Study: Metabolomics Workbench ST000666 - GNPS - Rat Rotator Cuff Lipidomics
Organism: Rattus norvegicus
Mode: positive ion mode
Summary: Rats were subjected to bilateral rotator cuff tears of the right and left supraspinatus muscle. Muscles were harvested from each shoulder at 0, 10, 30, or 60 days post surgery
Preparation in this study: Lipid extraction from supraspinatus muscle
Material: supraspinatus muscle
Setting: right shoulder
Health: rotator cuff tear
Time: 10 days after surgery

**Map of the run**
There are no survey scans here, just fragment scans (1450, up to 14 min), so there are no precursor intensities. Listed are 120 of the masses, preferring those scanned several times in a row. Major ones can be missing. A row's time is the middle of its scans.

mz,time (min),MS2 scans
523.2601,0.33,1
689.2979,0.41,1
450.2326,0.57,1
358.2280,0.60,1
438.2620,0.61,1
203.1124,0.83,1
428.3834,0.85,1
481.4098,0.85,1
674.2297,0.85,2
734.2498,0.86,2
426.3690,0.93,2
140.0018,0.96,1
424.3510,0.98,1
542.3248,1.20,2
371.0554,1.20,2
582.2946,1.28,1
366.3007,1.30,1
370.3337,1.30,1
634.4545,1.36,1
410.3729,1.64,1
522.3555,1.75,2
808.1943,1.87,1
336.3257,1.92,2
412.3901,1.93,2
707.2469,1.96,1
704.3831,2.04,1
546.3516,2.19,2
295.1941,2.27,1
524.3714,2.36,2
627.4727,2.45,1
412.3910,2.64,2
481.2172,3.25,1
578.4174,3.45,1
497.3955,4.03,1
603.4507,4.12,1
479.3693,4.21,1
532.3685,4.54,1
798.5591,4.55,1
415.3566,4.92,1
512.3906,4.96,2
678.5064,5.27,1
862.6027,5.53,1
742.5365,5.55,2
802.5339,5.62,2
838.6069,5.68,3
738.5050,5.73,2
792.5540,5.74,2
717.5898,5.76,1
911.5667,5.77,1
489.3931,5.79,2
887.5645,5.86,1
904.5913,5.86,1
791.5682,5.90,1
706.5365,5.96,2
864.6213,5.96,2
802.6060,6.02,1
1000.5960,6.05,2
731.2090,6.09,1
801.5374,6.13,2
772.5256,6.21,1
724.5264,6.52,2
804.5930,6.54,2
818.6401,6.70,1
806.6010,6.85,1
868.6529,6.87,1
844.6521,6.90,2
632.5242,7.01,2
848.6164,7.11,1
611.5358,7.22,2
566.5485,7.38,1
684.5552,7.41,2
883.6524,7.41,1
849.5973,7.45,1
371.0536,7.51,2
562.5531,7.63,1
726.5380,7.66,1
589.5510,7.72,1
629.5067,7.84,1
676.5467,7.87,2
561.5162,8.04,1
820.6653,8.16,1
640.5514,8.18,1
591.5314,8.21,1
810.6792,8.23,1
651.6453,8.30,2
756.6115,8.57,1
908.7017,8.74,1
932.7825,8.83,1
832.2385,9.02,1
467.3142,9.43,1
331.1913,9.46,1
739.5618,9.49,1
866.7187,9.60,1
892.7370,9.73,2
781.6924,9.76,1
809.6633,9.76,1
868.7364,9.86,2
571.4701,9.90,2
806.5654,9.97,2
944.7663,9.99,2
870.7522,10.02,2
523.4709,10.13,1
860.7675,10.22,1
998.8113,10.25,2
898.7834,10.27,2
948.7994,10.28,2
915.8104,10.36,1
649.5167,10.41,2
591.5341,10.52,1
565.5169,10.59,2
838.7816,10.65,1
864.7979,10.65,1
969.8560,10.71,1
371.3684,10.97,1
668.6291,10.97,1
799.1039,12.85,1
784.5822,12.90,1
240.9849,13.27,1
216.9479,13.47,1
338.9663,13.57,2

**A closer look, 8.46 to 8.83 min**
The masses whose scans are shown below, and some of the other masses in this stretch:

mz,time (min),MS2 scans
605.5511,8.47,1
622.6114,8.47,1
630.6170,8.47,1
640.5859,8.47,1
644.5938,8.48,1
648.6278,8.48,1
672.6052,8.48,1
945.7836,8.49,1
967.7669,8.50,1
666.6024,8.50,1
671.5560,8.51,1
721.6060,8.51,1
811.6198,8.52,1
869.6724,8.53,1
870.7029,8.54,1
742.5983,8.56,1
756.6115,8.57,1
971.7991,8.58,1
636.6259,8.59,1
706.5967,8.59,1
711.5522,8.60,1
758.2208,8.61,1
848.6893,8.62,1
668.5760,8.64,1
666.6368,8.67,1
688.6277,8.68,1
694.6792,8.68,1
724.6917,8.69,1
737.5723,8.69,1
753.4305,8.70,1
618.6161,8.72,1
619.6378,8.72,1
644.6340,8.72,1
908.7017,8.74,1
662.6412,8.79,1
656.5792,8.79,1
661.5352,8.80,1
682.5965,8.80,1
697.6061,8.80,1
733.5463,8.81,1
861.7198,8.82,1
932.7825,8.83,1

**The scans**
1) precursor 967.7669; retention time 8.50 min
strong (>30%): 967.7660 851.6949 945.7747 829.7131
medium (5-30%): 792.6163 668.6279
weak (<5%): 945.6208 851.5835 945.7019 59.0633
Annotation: Tentative composition C59H103N2O8+. Another ion of the same compound would help confirm this.
Peak assignments: 967.7660 precursor; 851.6949 C58H91O4+; 829.7131 C52H95NO6+•; 792.6163 C50H82NO6+; 668.6279 C49H80+•

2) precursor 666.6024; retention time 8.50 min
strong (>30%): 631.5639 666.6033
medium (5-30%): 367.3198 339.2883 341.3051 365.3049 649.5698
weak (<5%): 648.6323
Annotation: Ion C41H80NO5+, likely [M+NH4]+ of C41H76O5; structure open. Likely class: Glycerolipids.
Peak assignments: 666.6033 precursor; 631.5639 C41H75O4+; 367.3198 C23H43O3+; 365.3049 C23H41O3+; 341.3051 C21H41O3+; 339.2883 C21H39O3+

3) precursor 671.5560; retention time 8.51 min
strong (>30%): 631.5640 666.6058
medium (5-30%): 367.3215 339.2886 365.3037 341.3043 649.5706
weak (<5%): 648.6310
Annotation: Appears at about the same time as scan 2, and the two masses fit one molecule, C41H76O5, as [M+NH4]+ there and [M+Na]+ here. That would make the ion C41H76NaO5+.
Peak assignments: 367.3215 C23H43O3+; 341.3043 C21H41O3+

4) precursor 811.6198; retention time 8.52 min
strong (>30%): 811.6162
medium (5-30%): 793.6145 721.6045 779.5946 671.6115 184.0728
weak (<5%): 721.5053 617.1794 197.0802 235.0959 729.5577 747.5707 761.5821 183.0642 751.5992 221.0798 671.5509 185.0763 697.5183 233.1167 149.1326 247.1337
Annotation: Mass differences fit H2O to 793.6145, CH4O to 779.5946.

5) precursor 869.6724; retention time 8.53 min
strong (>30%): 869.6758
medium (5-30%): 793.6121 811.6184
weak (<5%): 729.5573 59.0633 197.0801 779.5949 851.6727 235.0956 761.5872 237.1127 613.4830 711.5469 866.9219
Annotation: Tentative composition C49H94N2O8P+. Another ion of the same compound would help confirm this.
Peak assignments: 869.6758 precursor; 811.6184 C47H88O8P+; 793.6121 C47H86O7P+; 779.5949 C46H84O7P+; 761.5872 C46H82O6P+; 729.5573 C40H78N2O7P+; 237.1127 C13H17O4+; 235.0956 C13H15O4+; 197.0801 C10H13O4+

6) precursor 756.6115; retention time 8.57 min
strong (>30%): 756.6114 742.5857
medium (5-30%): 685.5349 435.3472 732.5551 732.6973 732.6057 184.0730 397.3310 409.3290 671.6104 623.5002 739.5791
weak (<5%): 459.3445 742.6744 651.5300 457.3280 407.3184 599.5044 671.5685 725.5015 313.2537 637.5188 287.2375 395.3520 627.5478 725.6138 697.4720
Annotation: [M+NH4]+ of TG 44:6, C47H78O6 (rule-based lipid annotation).
Peak assignments: 756.6114 precursor; 599.5044 C39H67O4+; 435.3472 C27H47O4+; 397.3310 C24H45O4+

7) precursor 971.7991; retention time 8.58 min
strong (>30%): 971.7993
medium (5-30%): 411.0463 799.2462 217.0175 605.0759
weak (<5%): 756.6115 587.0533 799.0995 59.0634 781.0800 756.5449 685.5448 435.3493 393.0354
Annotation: Tentative composition C59H107N2O8+. Another ion of the same compound would help confirm this.

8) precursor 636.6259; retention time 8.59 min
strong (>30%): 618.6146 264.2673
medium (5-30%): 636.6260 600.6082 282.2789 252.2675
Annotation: Level 3: Cer 18:1;O2/23:0 | C41H81NO3 | [M+H]+. Double-bond positions are not determined.
Peak assignments: 636.6260 precursor; 600.6082 C41H78NO+; 282.2789 C18H36NO+; 264.2673 C18H34N+; 252.2675 C17H34N+

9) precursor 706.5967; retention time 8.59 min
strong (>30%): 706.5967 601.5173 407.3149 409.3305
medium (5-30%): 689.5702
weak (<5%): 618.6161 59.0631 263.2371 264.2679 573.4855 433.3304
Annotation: Ion C43H80NO6+, likely [M+NH4]+ of C43H76O6; structure open. Likely class: Glycerolipids.
Peak assignments: 706.5967 precursor; 689.5702 C43H77O6+; 618.6161 C41H80NO2+; 601.5173 C39H69O4+; 409.3305 C25H45O4+; 407.3149 C25H43O4+; 263.2371 C18H31O+

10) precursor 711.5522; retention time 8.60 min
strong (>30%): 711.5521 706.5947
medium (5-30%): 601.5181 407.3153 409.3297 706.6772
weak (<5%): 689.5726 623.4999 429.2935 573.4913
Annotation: Elutes with scan 9, and the two masses fit one molecule, C43H76O6, as [M+NH4]+ there and [M+Na]+ here. The ion is then C43H76NaO6+.
Peak assignments: 711.5521 precursor; 623.4999 C39H68NaO4+

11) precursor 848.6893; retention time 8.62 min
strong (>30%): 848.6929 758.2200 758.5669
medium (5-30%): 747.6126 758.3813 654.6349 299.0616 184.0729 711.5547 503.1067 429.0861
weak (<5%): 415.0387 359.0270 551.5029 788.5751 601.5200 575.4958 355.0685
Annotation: Tentative composition C49H95NNaO8+. Another ion of the same compound would help confirm this.

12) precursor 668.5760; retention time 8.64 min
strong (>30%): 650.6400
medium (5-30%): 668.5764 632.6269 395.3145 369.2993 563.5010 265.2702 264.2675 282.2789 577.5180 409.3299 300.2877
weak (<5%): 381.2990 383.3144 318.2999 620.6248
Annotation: Ion formula C40H78NO6+; adduct and structure open.

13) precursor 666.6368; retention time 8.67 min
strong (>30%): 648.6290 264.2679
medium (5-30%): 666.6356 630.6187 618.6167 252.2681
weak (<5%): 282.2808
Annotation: Ion formula C42H84NO4+; adduct and structure open.
Peak assignments: 666.6356 precursor; 648.6290 C42H82NO3+; 630.6187 C42H80NO2+; 618.6167 C41H80NO2+; 282.2808 C18H36NO+; 264.2679 C18H34N+; 252.2681 C17H34N+

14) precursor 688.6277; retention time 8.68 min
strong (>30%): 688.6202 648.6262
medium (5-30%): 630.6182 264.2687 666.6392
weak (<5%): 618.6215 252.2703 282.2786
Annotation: Reads as inorganic or metal-containing ion.

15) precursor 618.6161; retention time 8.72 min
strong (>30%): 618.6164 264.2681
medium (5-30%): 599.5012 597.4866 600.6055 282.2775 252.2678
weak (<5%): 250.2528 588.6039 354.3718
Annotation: Ion formula C41H80NO2+; adduct and structure open. Likely class: Sphingolipids.
Peak assignments: 618.6164 precursor; 600.6055 C41H78NO+; 264.2681 C18H34N+; 252.2678 C17H34N+; 250.2528 C17H32N+

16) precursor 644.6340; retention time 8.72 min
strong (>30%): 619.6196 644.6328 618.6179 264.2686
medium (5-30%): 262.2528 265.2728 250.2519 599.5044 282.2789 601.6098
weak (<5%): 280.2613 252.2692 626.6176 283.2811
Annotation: Level 4: C43H82NO2+.
Peak assignments: 644.6328 precursor; 618.6179 C41H80NO2+; 282.2789 C18H36NO+; 264.2686 C18H34N+; 262.2528 C18H32N+; 250.2519 C17H32N+

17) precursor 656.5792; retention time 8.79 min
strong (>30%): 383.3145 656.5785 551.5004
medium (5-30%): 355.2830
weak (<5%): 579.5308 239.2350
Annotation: Ion C39H78NO6+, likely [M+NH4]+ of C39H74O6; structure open. Likely class: Glycerolipids.
Peak assignments: 656.5785 precursor; 383.3145 C23H43O4+; 355.2830 C21H39O4+

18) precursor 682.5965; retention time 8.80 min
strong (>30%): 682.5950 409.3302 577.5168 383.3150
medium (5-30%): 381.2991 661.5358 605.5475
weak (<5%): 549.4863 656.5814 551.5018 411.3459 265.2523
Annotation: triacylglycerol; TG 38:1; C41H76O6; [M+NH4]+.
Peak assignments: 682.5950 precursor; 656.5814 C39H78NO6+; 605.5475 C39H73O4+; 577.5168 C37H69O4+; 551.5018 C35H67O4+; 549.4863 C35H65O4+; 411.3459 C25H47O4+; 409.3302 C25H45O4+; 383.3150 C23H43O4+; 381.2991 C23H41O4+

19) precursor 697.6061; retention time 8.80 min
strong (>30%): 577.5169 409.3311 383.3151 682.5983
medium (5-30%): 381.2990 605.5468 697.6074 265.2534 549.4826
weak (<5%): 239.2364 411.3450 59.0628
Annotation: Ion formula C41H81N2O6+; adduct and structure open. Another ion of the same compound would help confirm this.
Peak assignments: 697.6074 precursor; 605.5468 C34H73N2O6+; 549.4826 C30H65N2O6+; 409.3311 C25H45O4+; 383.3151 C23H43O4+; 381.2990 C23H41O4+; 265.2534 C18H33O+

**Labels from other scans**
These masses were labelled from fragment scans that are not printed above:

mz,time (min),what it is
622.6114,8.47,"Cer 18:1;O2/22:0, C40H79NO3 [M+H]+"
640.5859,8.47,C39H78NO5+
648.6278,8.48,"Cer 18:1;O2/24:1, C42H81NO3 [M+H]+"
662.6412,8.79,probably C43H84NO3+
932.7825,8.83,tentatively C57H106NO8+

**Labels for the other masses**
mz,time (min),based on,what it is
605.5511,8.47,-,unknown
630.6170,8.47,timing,probably [M+H-H2O]+ of the molecule that gives 648.6278 (Cer 18:1;O2/24:1)
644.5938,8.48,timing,probably [M+Na]+ of the molecule that gives 622.6114 (Cer 18:1;O2/22:0)
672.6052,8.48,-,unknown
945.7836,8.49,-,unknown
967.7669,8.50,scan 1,tentatively C59H103N2O8+
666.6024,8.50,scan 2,probably C41H76O5 [M+NH4]+
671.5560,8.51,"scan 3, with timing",probably [M+Na]+ of the molecule that gives 666.6024 (C41H76O5)
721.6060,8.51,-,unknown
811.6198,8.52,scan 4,unknown
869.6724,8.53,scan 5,tentatively C49H94N2O8P+
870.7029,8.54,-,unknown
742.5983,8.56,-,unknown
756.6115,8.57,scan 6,"TG 44:6, C47H78O6 [M+NH4]+"
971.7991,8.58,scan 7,tentatively C59H107N2O8+
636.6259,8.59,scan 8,"Cer 18:1;O2/23:0, C41H81NO3 [M+H]+"
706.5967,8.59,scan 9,probably C43H76O6 [M+NH4]+
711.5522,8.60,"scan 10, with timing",probably [M+Na]+ of the molecule that gives 706.5967 (C43H76O6)
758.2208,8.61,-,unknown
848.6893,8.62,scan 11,tentatively C49H95NNaO8+
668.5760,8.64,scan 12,probably C40H78NO6+
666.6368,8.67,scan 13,C42H84NO4+
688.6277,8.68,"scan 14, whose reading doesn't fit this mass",unknown
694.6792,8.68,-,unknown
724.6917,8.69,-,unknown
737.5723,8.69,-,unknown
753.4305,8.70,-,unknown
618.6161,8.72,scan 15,C41H80NO2+
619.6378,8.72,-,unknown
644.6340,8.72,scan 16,C43H82NO2+
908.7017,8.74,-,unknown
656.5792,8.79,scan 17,probably C39H74O6 [M+NH4]+
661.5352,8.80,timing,probably [M+Na]+ of the molecule that gives 656.5792 (C39H74O6)
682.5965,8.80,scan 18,"TG 38:1, C41H76O6 [M+NH4]+"
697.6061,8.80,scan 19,probably C41H81N2O6+
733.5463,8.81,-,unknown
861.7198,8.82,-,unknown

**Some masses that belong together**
- At 8.47 min, 2 masses probably come from one molecule, Cer 18:1;O2/22:0 (C40H79NO3): 622.6114 [M+H]+ and 644.5938 [M+Na]+.
- At 8.48 min, 2 masses probably come from one molecule, Cer 18:1;O2/24:1 (C42H81NO3): 648.6278 [M+H]+ and 630.6170 [M+H-H2O]+.
- At 8.50 min, 2 masses probably come from one molecule, C41H76O5: 666.6024 [M+NH4]+ and 671.5560 [M+Na]+.
- At 8.59 min, 2 masses probably come from one molecule, C43H76O6: 706.5967 [M+NH4]+ and 711.5522 [M+Na]+.
- At 8.79 min, 2 masses probably come from one molecule, C39H74O6: 656.5792 [M+NH4]+ and 661.5352 [M+Na]+.